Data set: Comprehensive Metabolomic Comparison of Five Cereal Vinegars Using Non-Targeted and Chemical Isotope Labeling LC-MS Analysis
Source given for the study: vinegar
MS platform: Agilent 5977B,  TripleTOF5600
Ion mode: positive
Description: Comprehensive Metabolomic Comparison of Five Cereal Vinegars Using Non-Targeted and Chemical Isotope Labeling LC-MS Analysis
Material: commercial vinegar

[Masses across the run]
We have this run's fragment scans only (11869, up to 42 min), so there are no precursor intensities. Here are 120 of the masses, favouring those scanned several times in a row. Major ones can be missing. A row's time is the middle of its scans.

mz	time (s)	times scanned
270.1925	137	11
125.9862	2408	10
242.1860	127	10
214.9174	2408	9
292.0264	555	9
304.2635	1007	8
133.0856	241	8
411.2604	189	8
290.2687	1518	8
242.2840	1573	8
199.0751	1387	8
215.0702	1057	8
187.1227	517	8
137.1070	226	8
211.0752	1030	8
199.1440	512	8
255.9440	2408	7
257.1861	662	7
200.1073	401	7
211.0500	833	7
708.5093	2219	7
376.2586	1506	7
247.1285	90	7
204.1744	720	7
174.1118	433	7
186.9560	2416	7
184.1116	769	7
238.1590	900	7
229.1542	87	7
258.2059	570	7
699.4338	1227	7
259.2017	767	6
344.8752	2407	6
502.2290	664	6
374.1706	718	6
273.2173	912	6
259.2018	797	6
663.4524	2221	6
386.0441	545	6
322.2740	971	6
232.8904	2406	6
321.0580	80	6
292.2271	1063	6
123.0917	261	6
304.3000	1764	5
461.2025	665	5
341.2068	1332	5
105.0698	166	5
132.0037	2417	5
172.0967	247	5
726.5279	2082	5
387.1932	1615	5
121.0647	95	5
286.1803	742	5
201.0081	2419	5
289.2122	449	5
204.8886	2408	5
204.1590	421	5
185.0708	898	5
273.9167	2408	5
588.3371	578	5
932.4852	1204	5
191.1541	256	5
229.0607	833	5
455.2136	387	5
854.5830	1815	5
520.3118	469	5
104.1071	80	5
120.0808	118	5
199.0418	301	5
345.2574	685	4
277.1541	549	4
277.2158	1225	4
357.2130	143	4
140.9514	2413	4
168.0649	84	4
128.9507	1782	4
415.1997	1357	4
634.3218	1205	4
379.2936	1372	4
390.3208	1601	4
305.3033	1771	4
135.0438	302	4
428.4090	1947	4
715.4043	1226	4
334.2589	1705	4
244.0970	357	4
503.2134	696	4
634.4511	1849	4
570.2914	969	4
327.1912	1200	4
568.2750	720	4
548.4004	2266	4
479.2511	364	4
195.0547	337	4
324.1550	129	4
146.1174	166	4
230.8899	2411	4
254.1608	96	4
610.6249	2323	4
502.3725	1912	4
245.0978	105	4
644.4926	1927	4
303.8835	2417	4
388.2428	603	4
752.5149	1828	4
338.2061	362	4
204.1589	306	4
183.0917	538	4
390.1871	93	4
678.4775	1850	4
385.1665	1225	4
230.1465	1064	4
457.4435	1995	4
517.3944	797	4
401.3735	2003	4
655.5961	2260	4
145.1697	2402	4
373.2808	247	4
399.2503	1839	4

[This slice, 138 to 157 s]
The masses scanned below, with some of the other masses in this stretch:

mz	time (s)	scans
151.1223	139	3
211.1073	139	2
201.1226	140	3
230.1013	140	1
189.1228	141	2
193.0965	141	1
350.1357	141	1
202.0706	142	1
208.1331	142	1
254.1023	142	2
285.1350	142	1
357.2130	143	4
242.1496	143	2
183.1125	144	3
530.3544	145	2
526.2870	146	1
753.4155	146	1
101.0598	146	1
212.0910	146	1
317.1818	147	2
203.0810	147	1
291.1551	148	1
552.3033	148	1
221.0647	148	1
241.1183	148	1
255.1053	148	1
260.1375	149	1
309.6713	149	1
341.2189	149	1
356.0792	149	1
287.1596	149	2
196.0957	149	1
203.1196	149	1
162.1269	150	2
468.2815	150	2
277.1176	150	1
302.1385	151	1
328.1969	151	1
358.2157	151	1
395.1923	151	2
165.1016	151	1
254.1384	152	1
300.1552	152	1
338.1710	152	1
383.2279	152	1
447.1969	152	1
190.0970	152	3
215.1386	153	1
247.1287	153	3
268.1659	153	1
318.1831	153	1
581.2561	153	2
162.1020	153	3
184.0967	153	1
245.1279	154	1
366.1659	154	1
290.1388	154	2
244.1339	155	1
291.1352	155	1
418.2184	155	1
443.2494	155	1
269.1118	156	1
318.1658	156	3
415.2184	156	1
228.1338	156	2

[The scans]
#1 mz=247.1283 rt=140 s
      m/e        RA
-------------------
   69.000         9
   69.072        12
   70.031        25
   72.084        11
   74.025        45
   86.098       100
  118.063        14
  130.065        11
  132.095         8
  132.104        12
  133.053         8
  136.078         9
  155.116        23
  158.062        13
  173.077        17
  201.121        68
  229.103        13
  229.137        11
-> Ion C10H19N2O5+, likely [M+H]+ of C10H18N2O5; structure open.

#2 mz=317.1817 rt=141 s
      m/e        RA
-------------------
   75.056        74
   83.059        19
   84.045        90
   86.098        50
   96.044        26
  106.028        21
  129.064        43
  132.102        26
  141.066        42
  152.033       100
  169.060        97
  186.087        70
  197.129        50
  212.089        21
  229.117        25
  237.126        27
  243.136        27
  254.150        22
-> Ion C13H25N4O5+, likely [M+H]+ of C13H24N4O5; structure open.
Peaks: 254.150 = C12H20N3O3+ (loss of CH5NO2) | 243.136 = C11H19N2O4+ (loss of C2H6N2O) | 229.117 = C10H17N2O4+ (loss of C3H8N2O) | 197.129 = C10H17N2O2+ (loss of C3H8N2O3) | 186.087 = C7H12N3O3+ (loss of C6H13NO2) | 169.060 = C7H9N2O3+ (loss of C6H16N2O2) | 141.066 = C6H9N2O2+ (loss of C7H16N2O3) | 132.102 = C6H14NO2+ (loss of C7H11N3O3) | 106.028 = C6H4NO+ | 96.044 = C5H6NO+ | 86.098 = C5H12N+ | 84.045 = C4H6NO+ | 83.059 = C4H7N2+ | 75.056 = C2H7N2O+

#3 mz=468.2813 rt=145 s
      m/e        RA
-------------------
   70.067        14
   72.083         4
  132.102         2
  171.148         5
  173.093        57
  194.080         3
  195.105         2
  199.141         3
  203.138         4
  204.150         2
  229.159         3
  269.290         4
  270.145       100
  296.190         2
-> Ion C22H38N5O6+, likely [M+H]+ of C22H37N5O6; structure open.
Possible structures for C22H37N5O6 [M+H]+ (probability): CC(C)C(N)C(=O)NC(C(=O)N1CCCC1C(=O)N1CCCC1C(=O)NCC(=O)O)C(C)C (in silico), p=20% | none of these, p=80%
Peaks: 270.145 = C12H20N3O4+ (loss of C10H18N2O2) | 173.093 = C7H13N2O3+

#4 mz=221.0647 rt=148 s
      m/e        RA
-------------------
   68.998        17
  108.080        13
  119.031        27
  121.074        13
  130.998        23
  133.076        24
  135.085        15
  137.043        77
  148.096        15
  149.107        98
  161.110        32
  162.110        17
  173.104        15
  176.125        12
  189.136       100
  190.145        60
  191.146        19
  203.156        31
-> No confident match or formula.

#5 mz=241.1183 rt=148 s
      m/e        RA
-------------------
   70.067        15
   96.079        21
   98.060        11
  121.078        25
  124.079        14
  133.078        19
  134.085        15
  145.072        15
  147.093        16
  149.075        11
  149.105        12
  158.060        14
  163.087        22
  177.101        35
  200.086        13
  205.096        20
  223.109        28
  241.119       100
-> Tentative composition C11H17N2O4+.

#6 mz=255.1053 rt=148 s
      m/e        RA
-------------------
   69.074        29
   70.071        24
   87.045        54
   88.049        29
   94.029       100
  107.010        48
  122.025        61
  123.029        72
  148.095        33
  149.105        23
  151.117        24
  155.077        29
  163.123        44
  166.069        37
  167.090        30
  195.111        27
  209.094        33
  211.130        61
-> Tentative composition C12H16NO5+. What was isolated is the M+1 isotope of that ion.

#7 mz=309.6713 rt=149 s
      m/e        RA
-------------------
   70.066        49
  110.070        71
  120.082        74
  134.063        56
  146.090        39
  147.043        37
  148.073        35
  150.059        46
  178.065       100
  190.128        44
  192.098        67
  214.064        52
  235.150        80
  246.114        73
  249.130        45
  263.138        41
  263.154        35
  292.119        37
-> By mass alone: 70.066 C4H8N+.

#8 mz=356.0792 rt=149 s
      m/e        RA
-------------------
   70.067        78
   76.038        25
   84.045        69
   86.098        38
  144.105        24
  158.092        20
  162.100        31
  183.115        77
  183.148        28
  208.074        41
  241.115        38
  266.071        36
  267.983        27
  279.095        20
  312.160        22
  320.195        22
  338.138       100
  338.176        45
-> By mass alone: 86.098 C5H12N+, 84.045 C4H6NO+, 76.038 C2H6NO2+.

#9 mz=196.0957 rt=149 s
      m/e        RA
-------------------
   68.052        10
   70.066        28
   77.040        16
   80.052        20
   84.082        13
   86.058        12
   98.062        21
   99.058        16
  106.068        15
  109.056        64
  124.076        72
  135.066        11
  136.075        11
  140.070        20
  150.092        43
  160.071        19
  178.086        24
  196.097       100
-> Ion C10H14NO3+, likely [M+H]+ of C10H13NO3; structure open.
Peaks: 196.097 = C10H14NO3+ (precursor) | 178.086 = C10H12NO2+ (loss of H2O) | 150.092 = C9H12NO+ (loss of CH2O2) | 140.070 = C7H10NO2+ (loss of C3H4O) | 136.075 = C8H10NO+ (loss of C2H4O2) | 124.076 = C7H10NO+ (loss of C3H4O2) | 84.082 = C5H10N+ (loss of C5H4O3) | 70.066 = C4H8N+ (loss of C6H6O3)

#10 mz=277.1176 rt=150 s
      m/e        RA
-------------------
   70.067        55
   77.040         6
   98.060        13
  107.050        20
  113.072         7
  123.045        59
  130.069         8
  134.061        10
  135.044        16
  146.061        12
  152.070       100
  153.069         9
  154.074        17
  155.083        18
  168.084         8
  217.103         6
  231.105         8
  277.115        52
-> By mass alone: 123.045 C7H7O2+, 107.050 C7H7O+.

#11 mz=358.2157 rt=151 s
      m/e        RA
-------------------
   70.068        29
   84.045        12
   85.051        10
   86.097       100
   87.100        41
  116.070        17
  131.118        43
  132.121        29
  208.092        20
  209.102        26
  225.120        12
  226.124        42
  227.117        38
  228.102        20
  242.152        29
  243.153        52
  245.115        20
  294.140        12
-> Ion C16H29N4O5+, likely [M+H]+ of C16H28N4O5; structure open. What was isolated is the M+1 isotope of that ion.

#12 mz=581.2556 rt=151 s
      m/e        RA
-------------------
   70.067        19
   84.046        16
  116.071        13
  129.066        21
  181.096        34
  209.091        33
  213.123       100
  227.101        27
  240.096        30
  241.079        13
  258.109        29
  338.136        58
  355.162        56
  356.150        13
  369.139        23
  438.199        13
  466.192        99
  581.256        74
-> Ion C25H37N6O10+, likely [M+H]+ of C25H36N6O10; structure open. Class: Polypeptides.
Peaks: 581.256 = C25H37N6O10+ (precursor) | 466.192 = C20H28N5O8+ (loss of C5H9NO2) | 438.199 = C19H28N5O7+ (loss of C6H9NO3) | 356.150 = C20H22NO5+ | 338.136 = C15H20N3O6+ | 258.109 = C10H16N3O5+ | 213.123 = C10H17N2O3+ | 209.091 = C10H13N2O3+ | 129.066 = C5H9N2O2+ | 116.071 = C5H10NO2+

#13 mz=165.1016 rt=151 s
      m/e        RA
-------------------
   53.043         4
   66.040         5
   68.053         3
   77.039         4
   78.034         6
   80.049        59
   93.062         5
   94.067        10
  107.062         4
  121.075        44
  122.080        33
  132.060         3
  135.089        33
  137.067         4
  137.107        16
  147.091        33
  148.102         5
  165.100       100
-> Neutral losses: H2O to 147.091, CO to 137.107. By mass alone: 137.107 C8H13N2+, 78.034 C5H4N+, 77.039 C6H5+.

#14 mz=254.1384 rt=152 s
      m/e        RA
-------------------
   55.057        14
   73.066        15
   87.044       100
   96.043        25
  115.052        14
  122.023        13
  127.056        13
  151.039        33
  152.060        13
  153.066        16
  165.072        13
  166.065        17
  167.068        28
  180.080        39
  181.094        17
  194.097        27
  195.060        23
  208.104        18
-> Tentative composition C13H20NO4+.

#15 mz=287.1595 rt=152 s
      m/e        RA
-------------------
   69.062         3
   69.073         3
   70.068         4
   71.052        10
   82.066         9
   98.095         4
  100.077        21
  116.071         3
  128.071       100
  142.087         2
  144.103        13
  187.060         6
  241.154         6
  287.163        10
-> Ion C13H23N2O5+, likely [M+H]+ of C13H22N2O5; structure open.
Peaks: 287.163 = C13H23N2O5+ (precursor) | 241.154 = C12H21N2O3+ (loss of CH2O2) | 187.060 = C8H11O5+ (loss of C5H12N2) | 144.103 = C7H14NO2+ (loss of C6H9NO3) | 128.071 = C6H10NO2+ (loss of C7H13NO3) | 100.077 = C5H10NO+ (loss of C8H13NO4) | 82.066 = C5H8N+

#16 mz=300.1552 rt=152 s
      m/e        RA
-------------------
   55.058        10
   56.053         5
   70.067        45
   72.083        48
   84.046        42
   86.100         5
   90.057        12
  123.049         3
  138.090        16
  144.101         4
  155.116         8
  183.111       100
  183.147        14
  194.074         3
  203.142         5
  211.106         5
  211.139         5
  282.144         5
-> Composition C13H22N3O5+; not identified further. This ion alone may not settle the call.
Peaks: 282.144 = C13H20N3O4+ (loss of H2O) | 211.106 = C10H15N2O3+ (loss of C3H7NO2) | 183.111 = C9H15N2O2+ (loss of C4H7NO3) | 84.046 = C4H6NO+

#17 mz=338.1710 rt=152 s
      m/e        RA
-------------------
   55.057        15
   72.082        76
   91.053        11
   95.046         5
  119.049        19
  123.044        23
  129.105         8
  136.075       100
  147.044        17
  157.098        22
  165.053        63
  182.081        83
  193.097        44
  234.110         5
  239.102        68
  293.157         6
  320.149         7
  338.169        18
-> [M+H]+ of C16H23N3O5; a weak lead is Val-Gly-Tyr, CC(C)C(N)C(=O)NCC(=O)NC(Cc1ccc(O)cc1)C(=O)O or something close to it.
Peaks: 338.169 = C16H24N3O5+ (precursor) | 239.102 = C11H15N2O4+ (loss of C5H9NO) | 234.110 = C8H16N3O5+ (loss of C8H8) | 193.097 = C10H13N2O2+ (loss of C6H11NO3) | 182.081 = C9H12NO3+ (loss of C7H12N2O2) | 157.098 = C7H13N2O2+ (loss of C9H11NO3) | 147.044 = C9H7O2+ (loss of C7H17N3O3) | 136.075 = C8H10NO+ | 123.044 = C7H7O2+ | 119.049 = C8H7O+ | 91.053 = C7H7+

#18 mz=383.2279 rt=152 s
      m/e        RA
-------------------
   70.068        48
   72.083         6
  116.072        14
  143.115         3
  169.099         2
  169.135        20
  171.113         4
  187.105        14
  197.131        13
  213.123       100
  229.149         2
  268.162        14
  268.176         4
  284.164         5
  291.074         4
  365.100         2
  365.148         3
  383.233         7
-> By mass alone: 169.135 C9H17N2O+, 116.072 C5H10NO2+.

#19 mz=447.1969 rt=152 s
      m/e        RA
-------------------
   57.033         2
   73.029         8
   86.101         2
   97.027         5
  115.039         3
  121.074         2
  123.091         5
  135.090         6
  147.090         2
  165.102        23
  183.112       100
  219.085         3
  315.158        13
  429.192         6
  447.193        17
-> Tentative composition C19H31N2O10+.
Peaks: 447.193 = C19H31N2O10+ (precursor) | 315.158 = C14H23N2O6+ (loss of C5H8O4) | 183.112 = C9H15N2O2+ | 165.102 = C9H13N2O+ | 123.091 = C7H11N2+ | 73.029 = C3H5O2+

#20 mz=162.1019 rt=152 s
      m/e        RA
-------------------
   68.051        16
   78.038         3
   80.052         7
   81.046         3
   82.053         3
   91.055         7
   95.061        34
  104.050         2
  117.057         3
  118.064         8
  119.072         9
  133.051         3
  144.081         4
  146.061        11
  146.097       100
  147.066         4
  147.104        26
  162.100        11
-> Composition C9H12N3+; not identified further. May be an in-source fragment. Some main peaks are unassigned, so the spectrum may be mixed.

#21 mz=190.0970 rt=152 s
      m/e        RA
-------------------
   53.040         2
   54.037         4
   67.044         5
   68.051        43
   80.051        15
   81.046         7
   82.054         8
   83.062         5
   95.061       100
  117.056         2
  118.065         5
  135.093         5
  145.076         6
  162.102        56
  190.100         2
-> Ion C10H12N3O+, likely [M+H]+ of C10H11N3O; structure open.
Possible structures for C10H11N3O [M+H]+ (probability): O=Cc1ccn(CCc2cnc[nH]2)c1 (in silico), p=6% | O=Cc1cccn1CCc1cnc[nH]1 (in silico), p=5% | none of these, p=89%
Peaks: 162.102 = C9H12N3+ (loss of CO) | 145.076 = C9H9N2+ (loss of CH3NO) | 135.093 = C8H11N2+ (loss of C2HNO) | 118.065 = C8H8N+ (loss of C2H4N2O) | 95.061 = C5H7N2+ (loss of C5H5NO) | 81.046 = C4H5N2+ (loss of C6H7NO)

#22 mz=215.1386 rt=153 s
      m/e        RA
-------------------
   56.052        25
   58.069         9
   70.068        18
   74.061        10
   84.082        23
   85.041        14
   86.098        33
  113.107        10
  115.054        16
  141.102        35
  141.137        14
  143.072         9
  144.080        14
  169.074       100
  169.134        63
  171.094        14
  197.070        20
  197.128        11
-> Composition C10H19N2O3+; not identified further.
Peaks: 197.128 = C10H17N2O2+ (loss of H2O) | 169.134 = C9H17N2O+ (loss of CH2O2) | 144.080 = C10H10N+ | 141.102 = C7H13N2O+ (loss of C3H6O2) | 115.054 = C9H7+ | 113.107 = C6H13N2+ (loss of C4H6O3) | 86.098 = C5H12N+ (loss of C5H7NO3) | 85.041 = C3H5N2O+ (loss of C7H14O2) | 84.082 = C5H10N+ (loss of C5H9NO3)

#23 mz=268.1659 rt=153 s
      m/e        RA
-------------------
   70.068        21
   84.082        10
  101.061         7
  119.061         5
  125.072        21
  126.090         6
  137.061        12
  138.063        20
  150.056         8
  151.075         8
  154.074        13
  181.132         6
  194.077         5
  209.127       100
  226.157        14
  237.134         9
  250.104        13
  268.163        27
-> Neutral losses: C2H2O to 226.157. Candidate ion formulas, none certain: C13H22N3O3+, score 0.58. Top candidate: [M+H]+ of C13H21N3O3. Assuming C13H22N3O3+: assigned product ions: 209.127 C11H17N2O2+, 181.132 C10H17N2O+, 151.075 C9H11O2+, 150.056 C8H8NO2+, 137.061 C8H9O2+, 126.090 C7H12NO+, 119.061 C7H7N2+, 84.082 C5H10N+.

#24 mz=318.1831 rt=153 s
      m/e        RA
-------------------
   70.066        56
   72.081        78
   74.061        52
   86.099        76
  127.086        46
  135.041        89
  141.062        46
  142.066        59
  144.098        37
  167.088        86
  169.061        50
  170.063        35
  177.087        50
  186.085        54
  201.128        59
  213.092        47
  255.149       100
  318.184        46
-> Tentative composition C13H25N4O5+. What was isolated is the M+1 isotope of that ion.

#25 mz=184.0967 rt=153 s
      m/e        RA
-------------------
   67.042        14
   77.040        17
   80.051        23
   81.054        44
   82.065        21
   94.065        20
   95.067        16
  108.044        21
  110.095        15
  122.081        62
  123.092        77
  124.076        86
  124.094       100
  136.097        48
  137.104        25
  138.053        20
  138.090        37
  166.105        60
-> Tentative composition C9H14NO3+. This spectrum alone may not be enough to confirm it.

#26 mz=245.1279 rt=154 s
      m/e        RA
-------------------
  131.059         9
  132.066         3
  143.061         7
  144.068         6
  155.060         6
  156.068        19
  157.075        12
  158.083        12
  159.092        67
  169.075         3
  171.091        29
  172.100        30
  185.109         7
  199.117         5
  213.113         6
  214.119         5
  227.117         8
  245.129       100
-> Composition C14H17N2O2+; not identified further.
Peaks: 245.129 = C14H17N2O2+ (precursor) | 227.117 = C14H15N2O+ (loss of H2O) | 185.109 = C12H13N2+ (loss of C2H4O2) | 171.091 = C11H11N2+ (loss of C3H6O2) | 169.075 = C11H9N2+ (loss of C3H8O2) | 159.092 = C10H11N2+ (loss of C4H6O2) | 157.075 = C10H9N2+ (loss of C4H8O2) | 155.060 = C10H7N2+ (loss of C4H10O2) | 143.061 = C9H7N2+ (loss of C5H10O2)

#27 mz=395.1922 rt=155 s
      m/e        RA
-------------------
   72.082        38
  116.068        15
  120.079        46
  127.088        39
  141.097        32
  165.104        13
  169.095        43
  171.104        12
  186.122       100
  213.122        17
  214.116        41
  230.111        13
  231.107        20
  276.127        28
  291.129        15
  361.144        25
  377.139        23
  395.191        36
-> By mass alone: 127.088 C6H11N2O+.

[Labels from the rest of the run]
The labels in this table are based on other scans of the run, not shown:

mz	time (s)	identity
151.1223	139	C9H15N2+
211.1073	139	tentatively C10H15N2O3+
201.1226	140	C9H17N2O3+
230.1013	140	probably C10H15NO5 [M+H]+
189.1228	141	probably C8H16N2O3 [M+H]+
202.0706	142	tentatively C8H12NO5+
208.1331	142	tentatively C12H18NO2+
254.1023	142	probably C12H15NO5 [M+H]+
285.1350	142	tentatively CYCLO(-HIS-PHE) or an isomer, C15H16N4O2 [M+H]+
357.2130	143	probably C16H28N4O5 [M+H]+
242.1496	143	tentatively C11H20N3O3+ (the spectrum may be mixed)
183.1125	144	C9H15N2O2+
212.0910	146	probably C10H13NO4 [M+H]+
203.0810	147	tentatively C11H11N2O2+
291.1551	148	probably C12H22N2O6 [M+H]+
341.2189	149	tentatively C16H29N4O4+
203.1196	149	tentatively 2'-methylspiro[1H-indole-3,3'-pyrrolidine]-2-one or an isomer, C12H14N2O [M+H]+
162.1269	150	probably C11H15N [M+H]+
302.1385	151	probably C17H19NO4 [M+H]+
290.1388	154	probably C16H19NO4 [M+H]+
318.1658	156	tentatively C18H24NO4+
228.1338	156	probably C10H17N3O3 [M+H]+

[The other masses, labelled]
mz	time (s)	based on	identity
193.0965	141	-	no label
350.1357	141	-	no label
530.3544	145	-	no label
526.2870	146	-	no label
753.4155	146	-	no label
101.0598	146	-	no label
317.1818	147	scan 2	probably C13H24N4O5 [M+H]+
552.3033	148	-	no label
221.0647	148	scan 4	no label
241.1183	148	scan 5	tentatively C11H17N2O4+
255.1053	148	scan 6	perhaps an isotope peak of C12H16NO5+
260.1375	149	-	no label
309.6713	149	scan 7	no label
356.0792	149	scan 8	no label
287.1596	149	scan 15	probably C13H22N2O5 [M+H]+
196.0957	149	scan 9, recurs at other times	probably C10H13NO3 [M+H]+ (perhaps background, or a peak's tail)
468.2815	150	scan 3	probably C22H37N5O6 [M+H]+
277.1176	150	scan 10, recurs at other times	no label (perhaps background, or a peak's tail)
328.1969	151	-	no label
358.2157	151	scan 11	perhaps an isotope peak of C16H29N4O5+
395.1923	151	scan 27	no label
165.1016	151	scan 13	no label
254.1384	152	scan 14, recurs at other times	tentatively C13H20NO4+ (perhaps background, or a peak's tail)
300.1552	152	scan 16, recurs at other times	probably C13H22N3O5+ (perhaps background, or a peak's tail)
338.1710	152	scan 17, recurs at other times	tentatively Val-Gly-Tyr or an isomer, C16H23N3O5 [M+H]+ (perhaps background, or a peak's tail)
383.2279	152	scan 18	no label
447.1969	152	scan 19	tentatively C19H31N2O10+
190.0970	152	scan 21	probably C10H11N3O [M+H]+
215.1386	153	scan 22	C10H19N2O3+
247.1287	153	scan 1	probably C10H18N2O5 [M+H]+
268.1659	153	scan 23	no label
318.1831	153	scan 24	perhaps an isotope peak of C13H25N4O5+
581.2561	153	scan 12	probably C25H36N6O10 [M+H]+
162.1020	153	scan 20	probably C9H12N3+ (the spectrum may be mixed)
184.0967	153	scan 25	tentatively C9H14NO3+
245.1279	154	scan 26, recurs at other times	C14H17N2O2+ (perhaps background, or a peak's tail)
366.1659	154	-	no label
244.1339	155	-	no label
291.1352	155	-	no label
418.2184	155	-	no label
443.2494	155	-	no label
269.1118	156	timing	probably [M+Na]+ of the molecule that gives 247.1287 (C10H18N2O5)
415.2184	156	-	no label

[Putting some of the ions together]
- At 153 s, 2 masses probably come from one molecule, C10H18N2O5: 247.1287 [M+H]+ and 269.1118 [M+Na]+.